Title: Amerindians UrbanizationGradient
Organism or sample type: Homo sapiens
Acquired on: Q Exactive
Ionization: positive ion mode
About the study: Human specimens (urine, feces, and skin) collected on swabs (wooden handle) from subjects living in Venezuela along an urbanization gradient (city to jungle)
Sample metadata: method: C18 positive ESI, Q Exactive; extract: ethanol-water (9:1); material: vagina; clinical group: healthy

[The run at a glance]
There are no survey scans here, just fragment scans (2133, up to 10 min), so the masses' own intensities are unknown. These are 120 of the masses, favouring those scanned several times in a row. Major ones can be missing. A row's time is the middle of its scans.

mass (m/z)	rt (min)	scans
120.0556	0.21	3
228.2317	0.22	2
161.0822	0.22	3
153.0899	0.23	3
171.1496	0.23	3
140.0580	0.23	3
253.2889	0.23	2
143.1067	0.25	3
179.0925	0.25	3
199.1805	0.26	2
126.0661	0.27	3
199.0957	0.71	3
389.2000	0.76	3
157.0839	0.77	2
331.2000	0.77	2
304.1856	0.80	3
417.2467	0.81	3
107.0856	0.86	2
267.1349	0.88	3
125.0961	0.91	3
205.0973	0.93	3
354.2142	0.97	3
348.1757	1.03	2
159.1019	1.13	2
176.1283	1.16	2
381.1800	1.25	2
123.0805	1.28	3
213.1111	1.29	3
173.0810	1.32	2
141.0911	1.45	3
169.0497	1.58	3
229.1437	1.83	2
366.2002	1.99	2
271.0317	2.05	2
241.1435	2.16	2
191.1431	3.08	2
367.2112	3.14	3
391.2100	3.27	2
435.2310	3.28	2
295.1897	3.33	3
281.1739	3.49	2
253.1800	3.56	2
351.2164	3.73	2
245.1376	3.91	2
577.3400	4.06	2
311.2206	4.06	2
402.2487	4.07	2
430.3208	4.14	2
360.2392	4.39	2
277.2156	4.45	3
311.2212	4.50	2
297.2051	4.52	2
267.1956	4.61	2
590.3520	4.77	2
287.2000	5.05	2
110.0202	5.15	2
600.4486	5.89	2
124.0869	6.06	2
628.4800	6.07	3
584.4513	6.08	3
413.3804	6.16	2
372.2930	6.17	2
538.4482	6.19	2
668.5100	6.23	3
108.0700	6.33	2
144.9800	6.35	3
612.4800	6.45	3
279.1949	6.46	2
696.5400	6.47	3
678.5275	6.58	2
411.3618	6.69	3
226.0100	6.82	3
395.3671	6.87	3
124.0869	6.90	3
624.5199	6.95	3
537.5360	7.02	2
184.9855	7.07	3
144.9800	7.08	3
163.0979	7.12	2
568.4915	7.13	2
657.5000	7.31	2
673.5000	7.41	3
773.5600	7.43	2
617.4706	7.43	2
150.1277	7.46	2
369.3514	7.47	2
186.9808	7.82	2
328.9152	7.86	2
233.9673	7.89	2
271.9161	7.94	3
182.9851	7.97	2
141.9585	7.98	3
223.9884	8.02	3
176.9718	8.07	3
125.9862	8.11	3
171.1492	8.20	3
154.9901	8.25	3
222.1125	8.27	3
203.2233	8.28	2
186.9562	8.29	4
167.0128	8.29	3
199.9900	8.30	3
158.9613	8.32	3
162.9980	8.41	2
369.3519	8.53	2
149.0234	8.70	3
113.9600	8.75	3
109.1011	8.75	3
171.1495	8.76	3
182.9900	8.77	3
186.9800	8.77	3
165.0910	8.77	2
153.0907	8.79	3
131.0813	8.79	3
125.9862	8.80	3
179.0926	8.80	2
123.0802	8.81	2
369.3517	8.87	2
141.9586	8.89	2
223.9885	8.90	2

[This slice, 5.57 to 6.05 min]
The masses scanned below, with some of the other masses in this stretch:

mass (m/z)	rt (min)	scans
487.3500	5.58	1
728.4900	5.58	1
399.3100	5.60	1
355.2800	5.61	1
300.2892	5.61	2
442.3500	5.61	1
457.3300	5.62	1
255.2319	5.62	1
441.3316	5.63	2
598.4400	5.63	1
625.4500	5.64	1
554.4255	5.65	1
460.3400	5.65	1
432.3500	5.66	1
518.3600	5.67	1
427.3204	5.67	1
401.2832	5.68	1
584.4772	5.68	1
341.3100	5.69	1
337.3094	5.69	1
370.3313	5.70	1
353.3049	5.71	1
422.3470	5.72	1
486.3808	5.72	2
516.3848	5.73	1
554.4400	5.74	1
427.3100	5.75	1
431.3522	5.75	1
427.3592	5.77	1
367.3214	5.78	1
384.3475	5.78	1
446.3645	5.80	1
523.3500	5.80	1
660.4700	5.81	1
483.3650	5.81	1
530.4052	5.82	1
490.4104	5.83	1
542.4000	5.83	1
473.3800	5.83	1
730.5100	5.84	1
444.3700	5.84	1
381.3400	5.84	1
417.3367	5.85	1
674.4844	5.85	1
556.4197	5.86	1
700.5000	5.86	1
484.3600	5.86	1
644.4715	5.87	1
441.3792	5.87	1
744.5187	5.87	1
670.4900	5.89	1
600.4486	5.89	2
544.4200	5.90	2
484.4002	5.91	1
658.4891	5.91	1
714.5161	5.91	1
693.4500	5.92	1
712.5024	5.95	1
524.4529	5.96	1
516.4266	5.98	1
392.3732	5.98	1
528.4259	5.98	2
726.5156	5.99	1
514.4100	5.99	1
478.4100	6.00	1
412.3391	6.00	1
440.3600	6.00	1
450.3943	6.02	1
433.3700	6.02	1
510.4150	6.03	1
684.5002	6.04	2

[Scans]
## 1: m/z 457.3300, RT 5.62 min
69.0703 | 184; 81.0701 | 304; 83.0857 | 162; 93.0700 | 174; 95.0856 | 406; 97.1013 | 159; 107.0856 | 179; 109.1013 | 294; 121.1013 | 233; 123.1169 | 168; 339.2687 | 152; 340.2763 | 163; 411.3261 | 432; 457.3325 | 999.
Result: Ion formula probably C29H45O4+. Another ion of the same compound would help confirm this.
Assigned peaks:
  457.3325 precursor
  411.3261 C28H43O2+
  340.2763 C24H36O+•
  339.2687 C24H35O+
  123.1169 C9H15+
  109.1013 C8H13+
  107.0856 C8H11+
  97.1013 C7H13+
  95.0856 C7H11+
  93.0700 C7H9+
  83.0857 C6H11+
  81.0701 C6H9+
  69.0703 C5H9+

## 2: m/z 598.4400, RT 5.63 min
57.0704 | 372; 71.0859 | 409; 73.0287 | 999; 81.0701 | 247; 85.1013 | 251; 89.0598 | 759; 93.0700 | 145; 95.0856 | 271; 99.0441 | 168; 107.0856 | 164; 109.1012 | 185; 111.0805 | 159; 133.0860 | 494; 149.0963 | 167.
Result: Low-mass fragments fit 109.1012 C8H13+, 107.0856 C8H11+, 95.0856 C7H11+, 93.0700 C7H9+, 89.0598 C4H9O2+, 85.1013 C6H13+, 81.0701 C6H9+, 73.0287 C3H5O2+, 71.0859 C5H11+, 57.0704 C4H9+. Commonly read as 89.0598 (polyethylene glycol unit), though other structures fit.

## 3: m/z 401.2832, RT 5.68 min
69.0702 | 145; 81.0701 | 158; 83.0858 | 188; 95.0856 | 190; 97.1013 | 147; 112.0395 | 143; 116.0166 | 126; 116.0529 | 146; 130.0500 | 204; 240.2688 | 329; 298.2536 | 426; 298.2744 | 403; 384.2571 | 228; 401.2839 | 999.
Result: Ion C21H41N2O3S+, likely [M+H]+ of C21H40N2O3S; structure open.
Assigned peaks:
  401.2839 precursor
  384.2571 C21H38NO3S+
  298.2744 C18H36NO2+
  298.2536 C21H32N+
  240.2688 C16H34N+
  130.0500 C5H8NO3+
  116.0529 C5H10NS+
  116.0166 C4H6NOS+
  112.0395 C5H6NO2+
  97.1013 C7H13+
  95.0856 C7H11+
  83.0858 C6H11+
  81.0701 C6H9+
  69.0702 C5H9+
Structure candidates for C21H40N2O3S [M+H]+, most likely first:
  CCCCCCCCCCCCCCCC1NC(C(=O)NCC(=O)O)CS1 (in silico), p=0.19
  none of these, p=0.81

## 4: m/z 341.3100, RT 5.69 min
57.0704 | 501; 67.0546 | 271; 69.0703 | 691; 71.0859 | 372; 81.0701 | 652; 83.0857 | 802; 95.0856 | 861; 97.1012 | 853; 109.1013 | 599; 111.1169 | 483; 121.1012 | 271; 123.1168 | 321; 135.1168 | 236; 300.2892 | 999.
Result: Low-mass fragments fit 135.1168 C10H15+, 123.1168 C9H15+, 111.1169 C8H15+, 109.1013 C8H13+, 97.1012 C7H13+, 95.0856 C7H11+, 83.0857 C6H11+, 81.0701 C6H9+, 71.0859 C5H11+, 69.0703 C5H9+, 67.0546 C5H7+, 57.0704 C4H9+.

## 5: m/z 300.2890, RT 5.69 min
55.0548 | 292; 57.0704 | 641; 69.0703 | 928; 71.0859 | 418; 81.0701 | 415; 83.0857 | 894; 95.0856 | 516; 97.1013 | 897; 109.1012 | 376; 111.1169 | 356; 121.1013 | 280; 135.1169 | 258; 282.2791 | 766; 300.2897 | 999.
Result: The ion is C18H38NO2+. Likely class: Fatty Acyls.
Assigned peaks:
  300.2897 precursor
  282.2791 C18H36NO+
  135.1169 C10H15+
  111.1169 C8H15+
  109.1012 C8H13+
  97.1013 C7H13+
  95.0856 C7H11+
  83.0857 C6H11+
  81.0701 C6H9+
  71.0859 C5H11+
  69.0703 C5H9+
  57.0704 C4H9+
  55.0548 C4H7+

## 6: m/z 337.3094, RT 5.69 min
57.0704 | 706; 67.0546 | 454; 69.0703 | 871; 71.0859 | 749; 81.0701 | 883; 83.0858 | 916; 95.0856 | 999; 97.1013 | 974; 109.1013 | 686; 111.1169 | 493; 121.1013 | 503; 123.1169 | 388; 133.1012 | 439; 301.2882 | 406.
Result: Level 3: related to FA 18:2, with +C4H8 (+56.0626 Da). Likely C22H40O2, observed as [M+H]+. Most simply C4H8 more (longer chain), position undetermined.
Assigned peaks:
  301.2882 C22H37+
  123.1169 C9H15+
  111.1169 C8H15+
  109.1013 C8H13+
  97.1013 C7H13+
  95.0856 C7H11+
  83.0858 C6H11+
  81.0701 C6H9+
  71.0859 C5H11+
  69.0703 C5H9+
  67.0546 C5H7+
  57.0704 C4H9+

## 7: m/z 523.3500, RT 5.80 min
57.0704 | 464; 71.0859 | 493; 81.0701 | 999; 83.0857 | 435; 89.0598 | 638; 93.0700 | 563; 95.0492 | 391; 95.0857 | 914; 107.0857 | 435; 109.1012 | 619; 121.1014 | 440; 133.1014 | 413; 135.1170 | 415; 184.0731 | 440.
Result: Low-mass fragments fit 135.1170 C10H15+, 109.1012 C8H13+, 107.0857 C8H11+, 95.0857 C7H11+, 93.0700 C7H9+, 89.0598 C4H9O2+, 83.0857 C6H11+, 81.0701 C6H9+, 71.0859 C5H11+, 57.0704 C4H9+. Commonly read as 89.0598 (polyethylene glycol unit), though other structures fit.

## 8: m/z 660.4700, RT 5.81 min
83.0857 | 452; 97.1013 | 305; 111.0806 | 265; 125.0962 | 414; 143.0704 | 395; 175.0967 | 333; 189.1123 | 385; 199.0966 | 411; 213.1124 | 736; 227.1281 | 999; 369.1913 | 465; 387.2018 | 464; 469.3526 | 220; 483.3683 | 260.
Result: Ion formula probably C35H66NO10+.
Assigned peaks:
  483.3683 C28H51O6+
  469.3526 C27H49O6+
  387.2018 C19H31O8+
  227.1281 C12H19O4+
  213.1124 C11H17O4+
  199.0966 C10H15O4+
  189.1123 C9H17O4+
  175.0967 C8H15O4+
  143.0704 C7H11O3+
  111.0806 C7H11O+
  97.1013 C7H13+
  83.0857 C6H11+

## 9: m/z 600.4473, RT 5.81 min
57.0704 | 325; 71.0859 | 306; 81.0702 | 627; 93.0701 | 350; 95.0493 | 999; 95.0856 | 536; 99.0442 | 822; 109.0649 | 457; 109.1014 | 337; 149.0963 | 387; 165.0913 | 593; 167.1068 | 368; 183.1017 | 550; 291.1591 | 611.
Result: Ion C33H62NO8+, likely [M+NH4]+ of C33H58O8; structure open. This scan alone may not settle the call.
Assigned peaks:
  291.1591 C17H23O4+
  183.1017 C10H15O3+
  167.1068 C10H15O2+
  165.0913 C10H13O2+
  149.0963 C10H13O+
  109.1014 C8H13+
  109.0649 C7H9O+
  99.0442 C5H7O2+
  95.0856 C7H11+
  95.0493 C6H7O+
  93.0701 C7H9+
  81.0702 C6H9+
  71.0859 C5H11+
  57.0704 C4H9+

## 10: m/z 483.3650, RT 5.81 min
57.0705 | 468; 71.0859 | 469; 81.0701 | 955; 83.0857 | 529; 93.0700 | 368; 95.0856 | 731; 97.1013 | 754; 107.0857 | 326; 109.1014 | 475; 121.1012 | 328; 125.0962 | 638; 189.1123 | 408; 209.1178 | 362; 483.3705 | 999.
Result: Ranked ion formulas (unconfirmed): C28H51O6+, score 0.35. Low-mass fragments fit 109.1014 C8H13+, 107.0857 C8H11+, 97.1013 C7H13+, 95.0856 C7H11+, 93.0700 C7H9+, 83.0857 C6H11+, 81.0701 C6H9+, 71.0859 C5H11+, 57.0705 C4H9+.

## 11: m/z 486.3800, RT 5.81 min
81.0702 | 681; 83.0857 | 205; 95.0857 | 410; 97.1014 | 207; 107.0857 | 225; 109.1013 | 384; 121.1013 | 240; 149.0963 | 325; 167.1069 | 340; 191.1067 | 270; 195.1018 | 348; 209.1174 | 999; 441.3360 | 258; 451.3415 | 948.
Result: Ion formula probably C27H52NO6+. This scan alone may not settle the call.
Assigned peaks:
  451.3415 C27H47O5+
  209.1174 C12H17O3+
  195.1018 C11H15O3+
  191.1067 C12H15O2+
  167.1069 C10H15O2+
  149.0963 C10H13O+
  109.1013 C8H13+
  107.0857 C8H11+
  97.1014 C7H13+
  95.0857 C7H11+
  83.0857 C6H11+
  81.0702 C6H9+

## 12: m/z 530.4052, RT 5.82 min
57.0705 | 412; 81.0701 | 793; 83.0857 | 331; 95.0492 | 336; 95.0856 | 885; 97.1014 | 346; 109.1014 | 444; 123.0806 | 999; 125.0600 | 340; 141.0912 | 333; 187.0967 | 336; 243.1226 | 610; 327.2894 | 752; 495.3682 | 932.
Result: Ion C29H56NO7+, likely [M+NH4]+ of C29H52O7; structure open.
Assigned peaks:
  495.3682 C29H51O6+
  327.2894 C20H39O3+
  243.1226 C12H19O5+
  187.0967 C9H15O4+
  141.0912 C8H13O2+
  125.0600 C7H9O2+
  109.1014 C8H13+
  97.1014 C7H13+
  95.0856 C7H11+
  95.0492 C6H7O+
  83.0857 C6H11+
  81.0701 C6H9+
  57.0705 C4H9+

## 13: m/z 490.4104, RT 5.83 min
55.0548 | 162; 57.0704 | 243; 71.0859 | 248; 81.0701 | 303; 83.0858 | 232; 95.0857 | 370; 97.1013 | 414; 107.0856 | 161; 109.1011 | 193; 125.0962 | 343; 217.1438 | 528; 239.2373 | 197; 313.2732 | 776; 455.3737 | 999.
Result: Ion formula probably C27H56NO6+.
Assigned peaks:
  455.3737 C27H51O5+
  313.2732 C19H37O3+
  239.2373 C16H31O+
  217.1438 C11H21O4+
  109.1011 C8H13+
  107.0856 C8H11+
  97.1013 C7H13+
  95.0857 C7H11+
  83.0858 C6H11+
  81.0701 C6H9+
  71.0859 C5H11+
  57.0704 C4H9+
  55.0548 C4H7+

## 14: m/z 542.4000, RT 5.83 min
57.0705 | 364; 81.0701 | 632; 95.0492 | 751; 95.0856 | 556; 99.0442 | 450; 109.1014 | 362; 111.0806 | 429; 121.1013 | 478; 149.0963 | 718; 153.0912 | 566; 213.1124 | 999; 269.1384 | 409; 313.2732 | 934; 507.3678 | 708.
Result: Low-mass fragments fit 109.1014 C8H13+, 95.0856 C7H11+, 81.0701 C6H9+, 57.0705 C4H9+.

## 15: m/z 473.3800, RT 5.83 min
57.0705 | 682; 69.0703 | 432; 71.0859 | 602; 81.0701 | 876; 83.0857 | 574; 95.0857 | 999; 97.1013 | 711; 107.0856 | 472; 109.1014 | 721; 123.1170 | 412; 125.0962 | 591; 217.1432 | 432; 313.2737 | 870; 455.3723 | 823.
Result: Low-mass fragments fit 123.1170 C9H15+, 109.1014 C8H13+, 107.0856 C8H11+, 97.1013 C7H13+, 95.0857 C7H11+, 83.0857 C6H11+, 81.0701 C6H9+, 71.0859 C5H11+, 69.0703 C5H9+, 57.0705 C4H9+.

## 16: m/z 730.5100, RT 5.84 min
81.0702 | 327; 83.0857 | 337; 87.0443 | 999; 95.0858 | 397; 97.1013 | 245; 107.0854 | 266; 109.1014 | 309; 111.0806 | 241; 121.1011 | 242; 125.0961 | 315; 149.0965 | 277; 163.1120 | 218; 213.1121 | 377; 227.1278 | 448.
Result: Ion formula probably C39H72NO11+.
Assigned peaks:
  227.1278 C12H19O4+
  213.1121 C11H17O4+
  163.1120 C11H15O+
  149.0965 C10H13O+
  111.0806 C7H11O+
  109.1014 C8H13+
  107.0854 C8H11+
  97.1013 C7H13+
  95.0858 C7H11+
  87.0443 C4H7O2+
  83.0857 C6H11+
  81.0702 C6H9+

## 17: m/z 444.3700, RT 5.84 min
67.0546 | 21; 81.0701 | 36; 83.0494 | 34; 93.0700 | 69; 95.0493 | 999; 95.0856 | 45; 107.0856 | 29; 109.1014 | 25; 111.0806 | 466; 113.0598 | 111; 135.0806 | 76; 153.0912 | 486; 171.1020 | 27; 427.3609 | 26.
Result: Ion formula probably C25H50NO5+.
Assigned peaks:
  153.0912 C9H13O2+
  135.0806 C9H11O+
  113.0598 C6H9O2+
  111.0806 C7H11O+
  95.0856 C7H11+
  95.0493 C6H7O+
  93.0700 C7H9+

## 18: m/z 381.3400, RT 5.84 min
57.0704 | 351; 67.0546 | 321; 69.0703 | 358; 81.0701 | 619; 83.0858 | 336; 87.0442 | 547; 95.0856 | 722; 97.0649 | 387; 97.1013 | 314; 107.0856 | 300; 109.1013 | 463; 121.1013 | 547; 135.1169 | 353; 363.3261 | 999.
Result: Low-mass fragments fit 135.1169 C10H15+, 109.1013 C8H13+, 107.0856 C8H11+, 97.1013 C7H13+, 95.0856 C7H11+, 87.0442 C4H7O2+, 83.0858 C6H11+, 81.0701 C6H9+, 69.0703 C5H9+, 67.0546 C5H7+, 57.0704 C4H9+.

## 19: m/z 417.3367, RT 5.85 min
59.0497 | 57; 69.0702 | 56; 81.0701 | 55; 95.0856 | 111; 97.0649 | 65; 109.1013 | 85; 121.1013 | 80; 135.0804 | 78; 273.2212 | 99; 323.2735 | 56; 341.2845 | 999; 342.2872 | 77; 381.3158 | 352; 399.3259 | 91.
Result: The ion is C27H45O3+.
Assigned peaks:
  399.3259 C27H43O2+
  381.3158 C27H41O+
  341.2845 C24H37O+
  323.2735 C24H35+
  273.2212 C19H29O+
  135.0804 C9H11O+
  109.1013 C8H13+
  97.0649 C6H9O+
  95.0856 C7H11+
  81.0701 C6H9+
  69.0702 C5H9+
  59.0497 C3H7O+

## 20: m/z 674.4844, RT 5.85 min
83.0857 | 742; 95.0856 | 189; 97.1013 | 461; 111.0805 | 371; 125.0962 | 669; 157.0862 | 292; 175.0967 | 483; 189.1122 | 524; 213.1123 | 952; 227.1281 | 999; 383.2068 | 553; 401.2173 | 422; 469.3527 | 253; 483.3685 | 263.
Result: Ion formula probably C36H68NO10+.
Assigned peaks:
  483.3685 C28H51O6+
  469.3527 C27H49O6+
  401.2173 C20H33O8+
  227.1281 C12H19O4+
  213.1123 C11H17O4+
  189.1122 C9H17O4+
  175.0967 C8H15O4+
  157.0862 C8H13O3+
  111.0805 C7H11O+
  97.1013 C7H13+
  95.0856 C7H11+
  83.0857 C6H11+

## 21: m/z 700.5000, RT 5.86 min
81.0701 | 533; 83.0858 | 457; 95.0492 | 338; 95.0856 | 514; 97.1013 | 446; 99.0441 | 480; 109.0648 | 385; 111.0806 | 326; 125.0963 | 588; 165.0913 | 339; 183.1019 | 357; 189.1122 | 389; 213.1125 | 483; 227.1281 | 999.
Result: Ion formula probably C38H70NO10+.
Assigned peaks:
  227.1281 C12H19O4+
  213.1125 C11H17O4+
  189.1122 C9H17O4+
  183.1019 C10H15O3+
  165.0913 C10H13O2+
  111.0806 C7H11O+
  109.0648 C7H9O+
  99.0441 C5H7O2+
  97.1013 C7H13+
  95.0856 C7H11+
  95.0492 C6H7O+
  83.0858 C6H11+
  81.0701 C6H9+

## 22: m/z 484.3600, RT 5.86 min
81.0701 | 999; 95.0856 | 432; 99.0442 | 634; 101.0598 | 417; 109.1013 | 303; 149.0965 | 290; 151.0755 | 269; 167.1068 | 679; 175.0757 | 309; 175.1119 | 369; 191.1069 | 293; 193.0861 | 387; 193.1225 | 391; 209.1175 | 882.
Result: Low-mass fragments fit 149.0965 C10H13O+, 109.1013 C8H13+, 95.0856 C7H11+, 81.0701 C6H9+.

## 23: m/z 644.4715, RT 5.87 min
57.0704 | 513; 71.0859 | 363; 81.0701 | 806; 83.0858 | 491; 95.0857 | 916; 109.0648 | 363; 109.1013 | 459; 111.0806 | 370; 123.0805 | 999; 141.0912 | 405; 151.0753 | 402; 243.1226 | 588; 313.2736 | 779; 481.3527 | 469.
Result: Ion C35H66NO9+, likely [M+NH4]+ of C35H62O9; structure open.
Assigned peaks:
  481.3527 C28H49O6+
  313.2736 C19H37O3+
  243.1226 C12H19O5+
  151.0753 C9H11O2+
  141.0912 C8H13O2+
  111.0806 C7H11O+
  109.1013 C8H13+
  109.0648 C7H9O+
  95.0857 C7H11+
  83.0858 C6H11+
  81.0701 C6H9+
  71.0859 C5H11+
  57.0704 C4H9+

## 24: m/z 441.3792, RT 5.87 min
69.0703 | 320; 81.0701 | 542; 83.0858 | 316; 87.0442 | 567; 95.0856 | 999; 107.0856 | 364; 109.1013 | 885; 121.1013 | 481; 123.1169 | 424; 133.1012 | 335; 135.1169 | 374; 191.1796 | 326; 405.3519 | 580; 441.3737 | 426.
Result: Low-mass fragments fit 135.1169 C10H15+, 123.1169 C9H15+, 109.1013 C8H13+, 107.0856 C8H11+, 95.0856 C7H11+, 87.0442 C4H7O2+, 83.0858 C6H11+, 81.0701 C6H9+, 69.0703 C5H9+.

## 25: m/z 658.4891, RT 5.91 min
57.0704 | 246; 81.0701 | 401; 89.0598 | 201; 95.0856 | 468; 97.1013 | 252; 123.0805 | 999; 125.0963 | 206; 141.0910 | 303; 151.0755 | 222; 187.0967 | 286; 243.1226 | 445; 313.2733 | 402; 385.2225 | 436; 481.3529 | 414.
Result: Ion C36H68NO9+, likely [M+NH4]+ of C36H64O9; structure open.
Assigned peaks:
  481.3529 C28H49O6+
  385.2225 C20H33O7+
  313.2733 C19H37O3+
  243.1226 C12H19O5+
  187.0967 C9H15O4+
  151.0755 C9H11O2+
  141.0910 C8H13O2+
  97.1013 C7H13+
  95.0856 C7H11+
  81.0701 C6H9+
  57.0704 C4H9+

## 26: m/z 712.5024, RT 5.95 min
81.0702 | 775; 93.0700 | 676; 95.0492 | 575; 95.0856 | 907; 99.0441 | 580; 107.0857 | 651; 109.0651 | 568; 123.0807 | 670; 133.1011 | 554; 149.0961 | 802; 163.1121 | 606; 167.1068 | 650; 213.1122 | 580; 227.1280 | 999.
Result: Ion C39H70NO10+, likely [M+NH4]+ of C39H66O10; structure open. Likely class: Glycerolipids.
Assigned peaks:
  227.1280 C12H19O4+
  213.1122 C11H17O4+
  167.1068 C10H15O2+
  163.1121 C11H15O+
  149.0961 C10H13O+
  109.0651 C7H9O+
  107.0857 C8H11+
  99.0441 C5H7O2+
  95.0856 C7H11+
  95.0492 C6H7O+
  93.0700 C7H9+
  81.0702 C6H9+

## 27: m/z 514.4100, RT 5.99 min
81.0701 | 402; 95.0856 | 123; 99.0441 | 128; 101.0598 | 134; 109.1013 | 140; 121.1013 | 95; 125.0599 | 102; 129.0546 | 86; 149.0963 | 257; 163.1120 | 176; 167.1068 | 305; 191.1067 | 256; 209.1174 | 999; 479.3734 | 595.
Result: Ion C29H56NO6+, likely [M+NH4]+ of C29H52O6; structure open.
Assigned peaks:
  479.3734 C29H51O5+
  209.1174 C12H17O3+
  191.1067 C12H15O2+
  167.1068 C10H15O2+
  163.1120 C11H15O+
  149.0963 C10H13O+
  129.0546 C6H9O3+
  125.0599 C7H9O2+
  109.1013 C8H13+
  101.0598 C5H9O2+
  99.0441 C5H7O2+
  95.0856 C7H11+
  81.0701 C6H9+

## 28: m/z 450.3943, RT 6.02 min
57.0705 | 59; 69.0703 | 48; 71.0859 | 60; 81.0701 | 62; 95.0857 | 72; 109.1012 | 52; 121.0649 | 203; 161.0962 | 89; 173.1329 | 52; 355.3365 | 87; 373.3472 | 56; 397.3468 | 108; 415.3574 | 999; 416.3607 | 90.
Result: The ion is C28H52NO3+.
Assigned peaks:
  415.3574 C28H47O2+
  397.3468 C28H45O+
  373.3472 C26H45O+
  355.3365 C26H43+
  173.1329 C13H17+
  161.0962 C11H13O+
  121.0649 C8H9O+
  109.1012 C8H13+
  95.0857 C7H11+
  81.0701 C6H9+
  71.0859 C5H11+
  69.0703 C5H9+
  57.0705 C4H9+

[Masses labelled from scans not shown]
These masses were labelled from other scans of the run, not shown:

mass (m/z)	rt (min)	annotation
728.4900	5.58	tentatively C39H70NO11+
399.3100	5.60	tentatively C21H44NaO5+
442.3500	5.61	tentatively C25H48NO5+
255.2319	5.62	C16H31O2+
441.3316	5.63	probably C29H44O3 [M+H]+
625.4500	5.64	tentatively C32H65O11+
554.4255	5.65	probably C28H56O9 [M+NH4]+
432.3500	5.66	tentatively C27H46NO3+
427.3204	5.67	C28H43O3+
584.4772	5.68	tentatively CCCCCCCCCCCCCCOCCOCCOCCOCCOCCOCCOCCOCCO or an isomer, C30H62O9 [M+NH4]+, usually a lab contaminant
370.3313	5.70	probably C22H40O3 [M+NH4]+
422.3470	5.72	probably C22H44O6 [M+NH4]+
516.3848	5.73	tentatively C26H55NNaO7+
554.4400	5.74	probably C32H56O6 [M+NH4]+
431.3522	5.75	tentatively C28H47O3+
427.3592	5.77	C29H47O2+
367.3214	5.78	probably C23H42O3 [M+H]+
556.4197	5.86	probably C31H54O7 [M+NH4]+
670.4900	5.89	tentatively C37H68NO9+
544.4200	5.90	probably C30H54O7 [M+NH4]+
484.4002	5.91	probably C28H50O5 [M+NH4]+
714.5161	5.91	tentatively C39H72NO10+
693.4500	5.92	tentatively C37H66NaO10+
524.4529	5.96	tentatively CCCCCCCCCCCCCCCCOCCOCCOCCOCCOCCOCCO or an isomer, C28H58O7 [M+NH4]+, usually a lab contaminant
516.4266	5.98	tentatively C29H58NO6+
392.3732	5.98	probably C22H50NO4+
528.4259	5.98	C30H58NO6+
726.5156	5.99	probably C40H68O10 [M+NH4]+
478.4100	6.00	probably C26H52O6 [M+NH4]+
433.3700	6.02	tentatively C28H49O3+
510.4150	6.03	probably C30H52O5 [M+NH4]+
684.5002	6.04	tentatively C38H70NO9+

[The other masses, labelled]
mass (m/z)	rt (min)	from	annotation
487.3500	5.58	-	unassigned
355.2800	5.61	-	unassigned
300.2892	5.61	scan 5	C18H38NO2+
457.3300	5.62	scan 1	tentatively C29H45O4+
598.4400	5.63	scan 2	unassigned
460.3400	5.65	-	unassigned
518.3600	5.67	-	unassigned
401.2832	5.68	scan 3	probably C21H40N2O3S [M+H]+
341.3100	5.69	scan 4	unassigned
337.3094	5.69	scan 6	probably C22H40O2 [M+H]+
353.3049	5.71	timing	probably [M+H]+ of the molecule that gives 370.3313 (C22H40O3)
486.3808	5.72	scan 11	tentatively C27H52NO6+
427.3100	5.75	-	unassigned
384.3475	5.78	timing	probably [M+NH4]+ of the molecule that gives 367.3214 (C23H42O3)
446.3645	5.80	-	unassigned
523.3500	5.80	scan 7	unassigned
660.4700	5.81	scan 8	tentatively C35H66NO10+
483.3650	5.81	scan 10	unassigned
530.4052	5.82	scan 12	probably C29H52O7 [M+NH4]+
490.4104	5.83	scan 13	tentatively C27H56NO6+
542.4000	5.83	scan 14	unassigned
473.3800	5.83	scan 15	unassigned
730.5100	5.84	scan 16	tentatively C39H72NO11+
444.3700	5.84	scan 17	tentatively C25H50NO5+
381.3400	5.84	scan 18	unassigned
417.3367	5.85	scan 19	C27H45O3+
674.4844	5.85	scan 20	tentatively C36H68NO10+
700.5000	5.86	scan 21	tentatively C38H70NO10+
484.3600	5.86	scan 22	unassigned
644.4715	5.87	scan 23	probably C35H62O9 [M+NH4]+
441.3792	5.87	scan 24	unassigned
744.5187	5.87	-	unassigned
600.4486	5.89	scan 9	probably C33H58O8 [M+NH4]+
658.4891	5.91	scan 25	probably C36H64O9 [M+NH4]+
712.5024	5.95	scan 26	probably C39H66O10 [M+NH4]+
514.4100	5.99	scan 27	probably C29H52O6 [M+NH4]+
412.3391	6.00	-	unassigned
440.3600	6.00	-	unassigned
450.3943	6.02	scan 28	C28H52NO3+

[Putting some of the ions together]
- At 5.70 min, 2 masses probably come from one molecule, C22H40O3: 370.3313 [M+NH4]+ and 353.3049 [M+H]+.
- At 5.78 min, 2 masses probably come from one molecule, C23H42O3: 367.3214 [M+H]+ and 384.3475 [M+NH4]+.